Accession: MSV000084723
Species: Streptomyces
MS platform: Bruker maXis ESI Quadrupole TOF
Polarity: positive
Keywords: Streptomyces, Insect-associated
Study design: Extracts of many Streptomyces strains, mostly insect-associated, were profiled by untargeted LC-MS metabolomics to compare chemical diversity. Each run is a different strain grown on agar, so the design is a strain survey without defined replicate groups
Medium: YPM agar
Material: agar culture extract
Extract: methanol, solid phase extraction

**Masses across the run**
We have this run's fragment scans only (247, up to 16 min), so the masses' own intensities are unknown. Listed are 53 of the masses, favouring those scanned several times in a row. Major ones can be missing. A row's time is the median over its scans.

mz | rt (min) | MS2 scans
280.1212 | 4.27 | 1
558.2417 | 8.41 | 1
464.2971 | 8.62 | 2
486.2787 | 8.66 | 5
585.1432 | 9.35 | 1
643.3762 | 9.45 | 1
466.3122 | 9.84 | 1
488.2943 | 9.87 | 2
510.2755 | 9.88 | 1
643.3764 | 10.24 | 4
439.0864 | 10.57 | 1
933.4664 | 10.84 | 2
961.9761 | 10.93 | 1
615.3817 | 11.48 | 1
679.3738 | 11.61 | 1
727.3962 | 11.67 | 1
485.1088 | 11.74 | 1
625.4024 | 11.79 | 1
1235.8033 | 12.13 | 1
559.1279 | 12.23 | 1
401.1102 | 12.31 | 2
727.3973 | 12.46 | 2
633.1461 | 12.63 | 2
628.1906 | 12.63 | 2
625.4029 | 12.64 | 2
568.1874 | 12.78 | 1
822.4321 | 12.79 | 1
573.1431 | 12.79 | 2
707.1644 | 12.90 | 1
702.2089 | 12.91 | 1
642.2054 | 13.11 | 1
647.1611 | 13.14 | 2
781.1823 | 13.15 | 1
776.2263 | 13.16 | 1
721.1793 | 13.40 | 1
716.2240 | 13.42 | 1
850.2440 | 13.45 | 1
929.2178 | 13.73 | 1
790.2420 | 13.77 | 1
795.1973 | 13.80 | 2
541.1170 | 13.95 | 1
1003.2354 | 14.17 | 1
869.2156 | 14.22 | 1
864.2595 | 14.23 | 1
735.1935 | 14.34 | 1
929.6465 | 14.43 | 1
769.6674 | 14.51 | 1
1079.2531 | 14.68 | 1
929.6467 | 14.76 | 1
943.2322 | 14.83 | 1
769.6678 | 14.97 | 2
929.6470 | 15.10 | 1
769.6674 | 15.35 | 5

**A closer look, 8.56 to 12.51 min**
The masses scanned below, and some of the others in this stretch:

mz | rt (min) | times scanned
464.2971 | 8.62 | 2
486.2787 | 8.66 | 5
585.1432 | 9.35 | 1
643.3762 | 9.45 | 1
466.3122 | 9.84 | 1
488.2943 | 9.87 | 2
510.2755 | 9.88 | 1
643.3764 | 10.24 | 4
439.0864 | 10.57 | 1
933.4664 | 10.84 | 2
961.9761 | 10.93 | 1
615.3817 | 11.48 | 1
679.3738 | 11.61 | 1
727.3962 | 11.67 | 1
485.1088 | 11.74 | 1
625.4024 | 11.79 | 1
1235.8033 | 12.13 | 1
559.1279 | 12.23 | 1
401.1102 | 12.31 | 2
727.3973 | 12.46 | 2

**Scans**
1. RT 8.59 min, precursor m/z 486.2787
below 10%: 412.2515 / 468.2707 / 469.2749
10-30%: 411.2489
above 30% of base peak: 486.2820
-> Ion C26H41NNaO6+, likely [M+Na]+ of C26H41NO6; structure open. This scan alone may not settle the call. Confidence 0.83.
Fragment ions: 411.2489 C24H36NaO4+ (C2H5NO2 lost) | 468.2707 C26H39NNaO5+ (H2O lost) | 486.2820 precursor

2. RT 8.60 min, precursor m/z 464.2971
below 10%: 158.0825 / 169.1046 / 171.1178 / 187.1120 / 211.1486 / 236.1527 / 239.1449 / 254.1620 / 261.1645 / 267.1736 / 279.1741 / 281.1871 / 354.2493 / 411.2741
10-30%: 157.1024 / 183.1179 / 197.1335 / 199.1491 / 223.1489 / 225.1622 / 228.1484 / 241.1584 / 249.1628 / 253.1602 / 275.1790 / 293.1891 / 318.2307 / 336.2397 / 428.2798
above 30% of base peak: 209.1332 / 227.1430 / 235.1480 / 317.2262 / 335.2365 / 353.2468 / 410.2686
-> Comes out with scan 1, and the two masses fit one molecule, C26H41NO6, as [M+Na]+ there and [M+H]+ here. The ion is then C26H42NO6+.
Fragment ions: 157.1024 C12H13+ | 158.0825 C7H12NO3+ | 171.1178 C13H15+ | 183.1179 C14H15+ | 187.1120 C13H15O+ | 197.1335 C15H17+ | 199.1491 C15H19+ | 209.1332 C16H17+ | 211.1486 C16H19+ | 223.1489 C17H19+ | 225.1622 C17H21+ | 227.1430 C16H19O+ | 235.1480 C18H19+ | 239.1449 C17H19O+ | 241.1584 C17H21O+ | 249.1628 C19H21+ | 253.1602 C18H21O+ | 317.2262 C24H29+ | 335.2365 C24H31O+ | 353.2468 C24H33O2+ | 410.2686 C26H36NO3+ (3 H2O lost) | 428.2798 C26H38NO4+ (2 H2O lost)
Possible structures for C26H41NO6 [M+H]+ (probability): 7-oxo-glycodeoxycholate, CC(CCC(=O)NCC(=O)O)C1CCC2C3C(=O)CC4CC(O)CCC4(C)C3CC(O)C12C: 49% | other: 51%

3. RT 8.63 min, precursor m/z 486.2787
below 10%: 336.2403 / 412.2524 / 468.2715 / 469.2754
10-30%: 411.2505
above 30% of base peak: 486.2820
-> Ion C26H41NNaO6+, likely [M+Na]+ of C26H41NO6; structure open. Confidence 0.89. Likely class: Steroids and steroid derivatives.
Fragment ions: 336.2403 C16H34NO6+ | 411.2505 C24H36NaO4+ (C2H5NO2 lost) | 468.2715 C26H39NNaO5+ (H2O lost) | 486.2820 precursor
Possible structures for C26H41NO6 [M+Na]+ (probability): CC(CCC(=O)NCC(=O)O)C1CCC2C3C(O)CC4CC(=O)CCC4(C)C3CC(O)C12C (in silico): 10% | other: 90%

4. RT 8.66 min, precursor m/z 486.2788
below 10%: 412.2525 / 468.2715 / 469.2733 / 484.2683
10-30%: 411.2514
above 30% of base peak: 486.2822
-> Ion C26H41NNaO6+, likely [M+Na]+ of C26H41NO6; structure open. Confidence 0.89. Likely class: Steroids and steroid derivatives.
Fragment ions: 411.2514 C24H36NaO4+ (C2H5NO2 lost) | 468.2715 C26H39NNaO5+ (H2O lost) | 486.2822 precursor
Possible structures for C26H41NO6 [M+Na]+ (probability): CC(CCC(=O)NCC(=O)O)C1CCC2C3C(O)CC4CC(=O)CCC4(C)C3CC(O)C12C (in silico): 10% | other: 90%

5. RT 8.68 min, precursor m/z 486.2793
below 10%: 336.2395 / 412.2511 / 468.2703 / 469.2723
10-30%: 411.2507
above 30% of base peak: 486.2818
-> Ion C26H41NNaO6+, likely [M+Na]+ of C26H41NO6; structure open. Confidence 0.87.
Fragment ions: 336.2395 C16H34NO6+ | 411.2507 C24H36NaO4+ (C2H5NO2 lost) | 468.2703 C26H39NNaO5+ (H2O lost) | 486.2818 precursor
Possible structures for C26H41NO6 [M+Na]+ (probability): CC(CCC(=O)NCC(=O)O)C1CCC2C3C(O)CC4CC(=O)CCC4(C)C3CC(O)C12C (in silico): 10% | other: 90%

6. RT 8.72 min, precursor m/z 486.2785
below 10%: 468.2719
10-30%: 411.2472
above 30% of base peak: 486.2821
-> Ion C26H41NNaO6+, likely [M+Na]+ of C26H41NO6; structure open. Confidence 0.83. Likely class: Steroids and steroid derivatives. This scan alone may not settle the call.
Fragment ions: 411.2472 C24H36NaO4+ (C2H5NO2 lost) | 468.2719 C26H39NNaO5+ (H2O lost) | 486.2821 precursor

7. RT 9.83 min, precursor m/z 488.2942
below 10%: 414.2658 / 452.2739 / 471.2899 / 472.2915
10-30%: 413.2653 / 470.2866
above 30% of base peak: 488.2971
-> [M+Na]+ of C26H43NO6; probably glycocholic acid, CC(CCC(=O)NCC(=O)O)C1CCC2C3C(O)CC4CC(O)CCC4(C)C3CC(O)C12C or a near isomer. Confidence 0.81. Likely class: Steroids and steroid derivatives.
Fragment ions: 413.2653 C24H38NaO4+ (C2H5NO2 lost) | 470.2866 C26H41NNaO5+ (H2O lost) | 488.2971 precursor
Possible structures for C26H43NO6 [M+Na]+ (probability): glycocholic acid, CC(CCC(=O)NCC(=O)O)C1CCC2C3C(O)CC4CC(O)CCC4(C)C3CC(O)C12C: 39% | CC(CCC(=O)NCC(=O)O)C1CCC2C3CC(O)C4CC(O)CCC4(C)C3CC(O)C12C: 11% | CC(CCC(=O)NCC(=O)O)C1CCC2C3(O)CCC4CC(O)CCC4(C)C3CC(O)C12C: 5% | other: 45%

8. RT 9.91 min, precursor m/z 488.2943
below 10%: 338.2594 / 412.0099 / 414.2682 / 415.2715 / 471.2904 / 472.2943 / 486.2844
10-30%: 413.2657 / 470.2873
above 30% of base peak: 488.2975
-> [M+Na]+ of C26H43NO6; probably glycocholic acid, CC(CCC(=O)NCC(=O)O)C1CCC2C3C(O)CC4CC(O)CCC4(C)C3CC(O)C12C or a near isomer. Confidence 0.81. Likely class: Steroids and steroid derivatives.
Fragment ions: 413.2657 C24H38NaO4+ (C2H5NO2 lost) | 470.2873 C26H41NNaO5+ (H2O lost) | 488.2975 precursor
Possible structures for C26H43NO6 [M+Na]+ (probability): glycocholic acid, CC(CCC(=O)NCC(=O)O)C1CCC2C3C(O)CC4CC(O)CCC4(C)C3CC(O)C12C: 39% | CC(CCC(=O)NCC(=O)O)C1CCC2C3CC(O)C4CC(O)CCC4(C)C3CC(O)C12C: 11% | CC(CCC(=O)NCC(=O)O)C1CCC2C3(O)CCC4CC(O)CCC4(C)C3CC(O)C12C: 5% | other: 45%

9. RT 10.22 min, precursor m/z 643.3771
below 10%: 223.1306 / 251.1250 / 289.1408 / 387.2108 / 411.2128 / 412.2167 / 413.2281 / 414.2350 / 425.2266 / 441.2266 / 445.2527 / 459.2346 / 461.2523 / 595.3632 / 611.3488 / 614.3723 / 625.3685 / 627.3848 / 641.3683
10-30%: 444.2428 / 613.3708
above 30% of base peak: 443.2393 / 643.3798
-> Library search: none. Candidate ion formulas, none certain: C32H55N2O11+, score 0.19. Mass differences fit CH2O to 613.3708.

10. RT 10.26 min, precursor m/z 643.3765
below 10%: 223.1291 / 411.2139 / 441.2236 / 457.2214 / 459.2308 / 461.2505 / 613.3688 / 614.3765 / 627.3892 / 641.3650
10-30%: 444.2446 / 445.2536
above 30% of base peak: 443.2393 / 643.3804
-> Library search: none. Candidate ion formulas, none certain: C44H51O4+, score 0.19. Mass differences fit CH2O to 613.3688.

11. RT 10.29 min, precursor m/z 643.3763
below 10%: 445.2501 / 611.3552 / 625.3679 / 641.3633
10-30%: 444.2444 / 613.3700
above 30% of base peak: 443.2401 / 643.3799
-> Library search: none. Candidate ion formulas, none certain: C44H51O4+, score 0.49; C32H55N2O11+, score 0.18. Mass differences fit CH2O to 613.3700.

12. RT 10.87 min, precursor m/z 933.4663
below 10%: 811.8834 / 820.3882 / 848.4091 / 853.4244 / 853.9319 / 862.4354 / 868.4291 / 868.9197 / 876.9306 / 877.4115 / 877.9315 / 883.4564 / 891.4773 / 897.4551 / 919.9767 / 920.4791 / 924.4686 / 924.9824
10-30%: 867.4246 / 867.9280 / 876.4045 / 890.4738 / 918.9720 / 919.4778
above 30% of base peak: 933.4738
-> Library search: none. No confident formula. Mass differences fit 2 H2O to 897.4551, HNCO to 890.4738, C4H8 to 877.4115.

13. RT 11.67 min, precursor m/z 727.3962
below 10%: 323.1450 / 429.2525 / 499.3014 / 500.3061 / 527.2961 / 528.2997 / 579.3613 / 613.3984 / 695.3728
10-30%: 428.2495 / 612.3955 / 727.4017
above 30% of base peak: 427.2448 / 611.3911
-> Tentatively COC1C=CC=C(C)CC(C)C(O)C(C)C=C(C)C=C(C)C(=O)OC1C(C)C(O)C(C)C1(O)CC(OC(=O)C=CC(=O)O)C(C)C(C(C)C)O1 or a related isomer (C39H60O11, [M+Na]+). Confidence 0.52.
Possible structures for C39H60O11 [M+Na]+ (probability): COC1C=CC=C(C)CC(C)C(O)C(C)C=C(C)C=C(C)C(=O)OC1C(C)C(O)C(C)C1(O)CC(OC(=O)C=CC(=O)O)C(C)C(C(C)C)O1: 26% | other: 74%

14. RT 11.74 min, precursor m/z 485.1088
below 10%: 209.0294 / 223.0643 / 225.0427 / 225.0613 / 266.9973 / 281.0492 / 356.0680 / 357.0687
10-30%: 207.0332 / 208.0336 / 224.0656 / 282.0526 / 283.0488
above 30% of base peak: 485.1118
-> Likely siloxane background ion. Confidence 0.95.

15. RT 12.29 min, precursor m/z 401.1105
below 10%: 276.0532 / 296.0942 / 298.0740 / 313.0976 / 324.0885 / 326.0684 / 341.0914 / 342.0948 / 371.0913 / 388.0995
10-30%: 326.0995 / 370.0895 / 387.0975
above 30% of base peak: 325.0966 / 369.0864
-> [M+H]+ of C23H16N2O5; best candidate, uncertain: Nataxazole, COC(=O)c1cccc2oc(-c3cccc4oc(-c5c(C)cccc5O)nc34)nc12. Confidence 0.51.
Fragment ions: 298.0740 C16H12NO5+ | 324.0885 C18H14NO5+ (C5H3N lost) | 325.0966 C21H13N2O2+ (C2H4O3 lost) | 341.0914 C21H13N2O3+ (C2H4O2 lost) | 369.0864 C22H13N2O4+ (CH4O lost) | 387.0975 C22H15N2O5+ (CH2 lost)
Possible structures for C23H16N2O5 [M+H]+ (probability): Nataxazole, COC(=O)c1cccc2oc(-c3cccc4oc(-c5c(C)cccc5O)nc34)nc12: 51% | COC(=O)c1cccc2oc(-c3cccc4oc(-c5ccc(OC)cc5)nc34)nc12: 5% | COC(=O)c1cccc2oc(-c3cccc4oc(-c5ccccc5OC)nc34)nc12: 3% | other: 41%

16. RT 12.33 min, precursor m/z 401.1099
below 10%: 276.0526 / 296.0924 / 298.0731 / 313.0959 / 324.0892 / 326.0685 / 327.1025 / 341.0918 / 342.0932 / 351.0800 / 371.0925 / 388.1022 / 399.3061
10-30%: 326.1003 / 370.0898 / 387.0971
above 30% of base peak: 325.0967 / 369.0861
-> [M+H]+ of C23H16N2O5; best candidate, uncertain: Nataxazole, COC(=O)c1cccc2oc(-c3cccc4oc(-c5c(C)cccc5O)nc34)nc12. Confidence 0.51.
Fragment ions: 298.0731 C16H12NO5+ | 324.0892 C18H14NO5+ (C5H3N lost) | 325.0967 C21H13N2O2+ (C2H4O3 lost) | 341.0918 C21H13N2O3+ (C2H4O2 lost) | 369.0861 C22H13N2O4+ (CH4O lost) | 387.0971 C22H15N2O5+ (CH2 lost)
Possible structures for C23H16N2O5 [M+H]+ (probability): Nataxazole, COC(=O)c1cccc2oc(-c3cccc4oc(-c5c(C)cccc5O)nc34)nc12: 51% | COC(=O)c1cccc2oc(-c3cccc4oc(-c5ccc(OC)cc5)nc34)nc12: 5% | COC(=O)c1cccc2oc(-c3cccc4oc(-c5ccccc5OC)nc34)nc12: 3% | other: 41%

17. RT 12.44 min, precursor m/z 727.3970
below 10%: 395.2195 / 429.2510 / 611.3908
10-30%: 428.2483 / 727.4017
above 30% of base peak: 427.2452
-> Tentatively COC1C=CC=C(C)CC(C)C(O)C(C)C=C(C)C=C(C)C(=O)OC1C(C)C(O)C(C)C1(O)CC(OC(=O)C=CC(=O)O)C(C)C(C(C)C)O1 or a related isomer (C39H60O11, [M+Na]+). Confidence 0.52.
Possible structures for C39H60O11 [M+Na]+ (probability): COC1C=CC=C(C)CC(C)C(O)C(C)C=C(C)C=C(C)C(=O)OC1C(C)C(O)C(C)C1(O)CC(OC(=O)C=CC(=O)O)C(C)C(C(C)C)O1: 36% | other: 64%

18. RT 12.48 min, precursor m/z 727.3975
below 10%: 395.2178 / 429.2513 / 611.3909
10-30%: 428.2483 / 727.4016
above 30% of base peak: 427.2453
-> Tentatively COC1C=CC=C(C)CC(C)C(O)C(C)C=C(C)C=C(C)C(=O)OC1C(C)C(O)C(C)C1(O)CC(OC(=O)C=CC(=O)O)C(C)C(C(C)C)O1 or a related isomer (C39H60O11, [M+Na]+). Confidence 0.52.
Possible structures for C39H60O11 [M+Na]+ (probability): COC1C=CC=C(C)CC(C)C(O)C(C)C=C(C)C=C(C)C(=O)OC1C(C)C(O)C(C)C1(O)CC(OC(=O)C=CC(=O)O)C(C)C(C(C)C)O1: 36% | other: 64%

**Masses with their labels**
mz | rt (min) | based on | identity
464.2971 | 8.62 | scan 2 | probably C26H41NO6 [M+H]+
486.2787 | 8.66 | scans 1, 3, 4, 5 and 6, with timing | probably [M+Na]+ of the molecule that gives 464.2971 (C26H41NO6)
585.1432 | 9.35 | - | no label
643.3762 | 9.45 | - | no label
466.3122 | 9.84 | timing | probably [M+H]+ of the molecule that gives 488.2943 (likely glycocholic acid or an isomer)
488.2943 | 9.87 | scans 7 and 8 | likely glycocholic acid or an isomer, C26H43NO6 [M+Na]+
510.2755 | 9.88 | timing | probably [M+2Na-H]+ of the molecule that gives 488.2943 (likely glycocholic acid or an isomer)
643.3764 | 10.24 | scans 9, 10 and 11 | no label
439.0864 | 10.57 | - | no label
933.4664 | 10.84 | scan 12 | no label
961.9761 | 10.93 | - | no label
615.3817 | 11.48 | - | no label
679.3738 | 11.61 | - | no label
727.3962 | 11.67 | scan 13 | tentatively COC1C=CC=C(C)CC(C)C(O)C(C)C=C(C)C=C(C)C(=O)OC1C(C)C(O)C(C)C1(O)CC(OC(=O)C=CC(=O)O)C(C)C(C(C)C)O1 or an isomer, C39H60O11 [M+Na]+
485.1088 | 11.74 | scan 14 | probably a siloxane background ion
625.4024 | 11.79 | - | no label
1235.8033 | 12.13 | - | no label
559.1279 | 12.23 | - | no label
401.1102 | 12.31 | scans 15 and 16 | tentatively Nataxazole, C23H16N2O5 [M+H]+
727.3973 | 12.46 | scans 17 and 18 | tentatively COC1C=CC=C(C)CC(C)C(O)C(C)C=C(C)C=C(C)C(=O)OC1C(C)C(O)C(C)C1(O)CC(OC(=O)C=CC(=O)O)C(C)C(C(C)C)O1 or an isomer, C39H60O11 [M+Na]+

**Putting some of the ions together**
- At 8.62 min, 2 masses probably come from one molecule, C26H41NO6: 464.2971 [M+H]+ and 486.2787 [M+Na]+.
- At 9.87 min, 3 masses probably come from one molecule, likely glycocholic acid or an isomer (C26H43NO6): 488.2943 [M+Na]+, 466.3122 [M+H]+ and 510.2755 [M+2Na-H]+.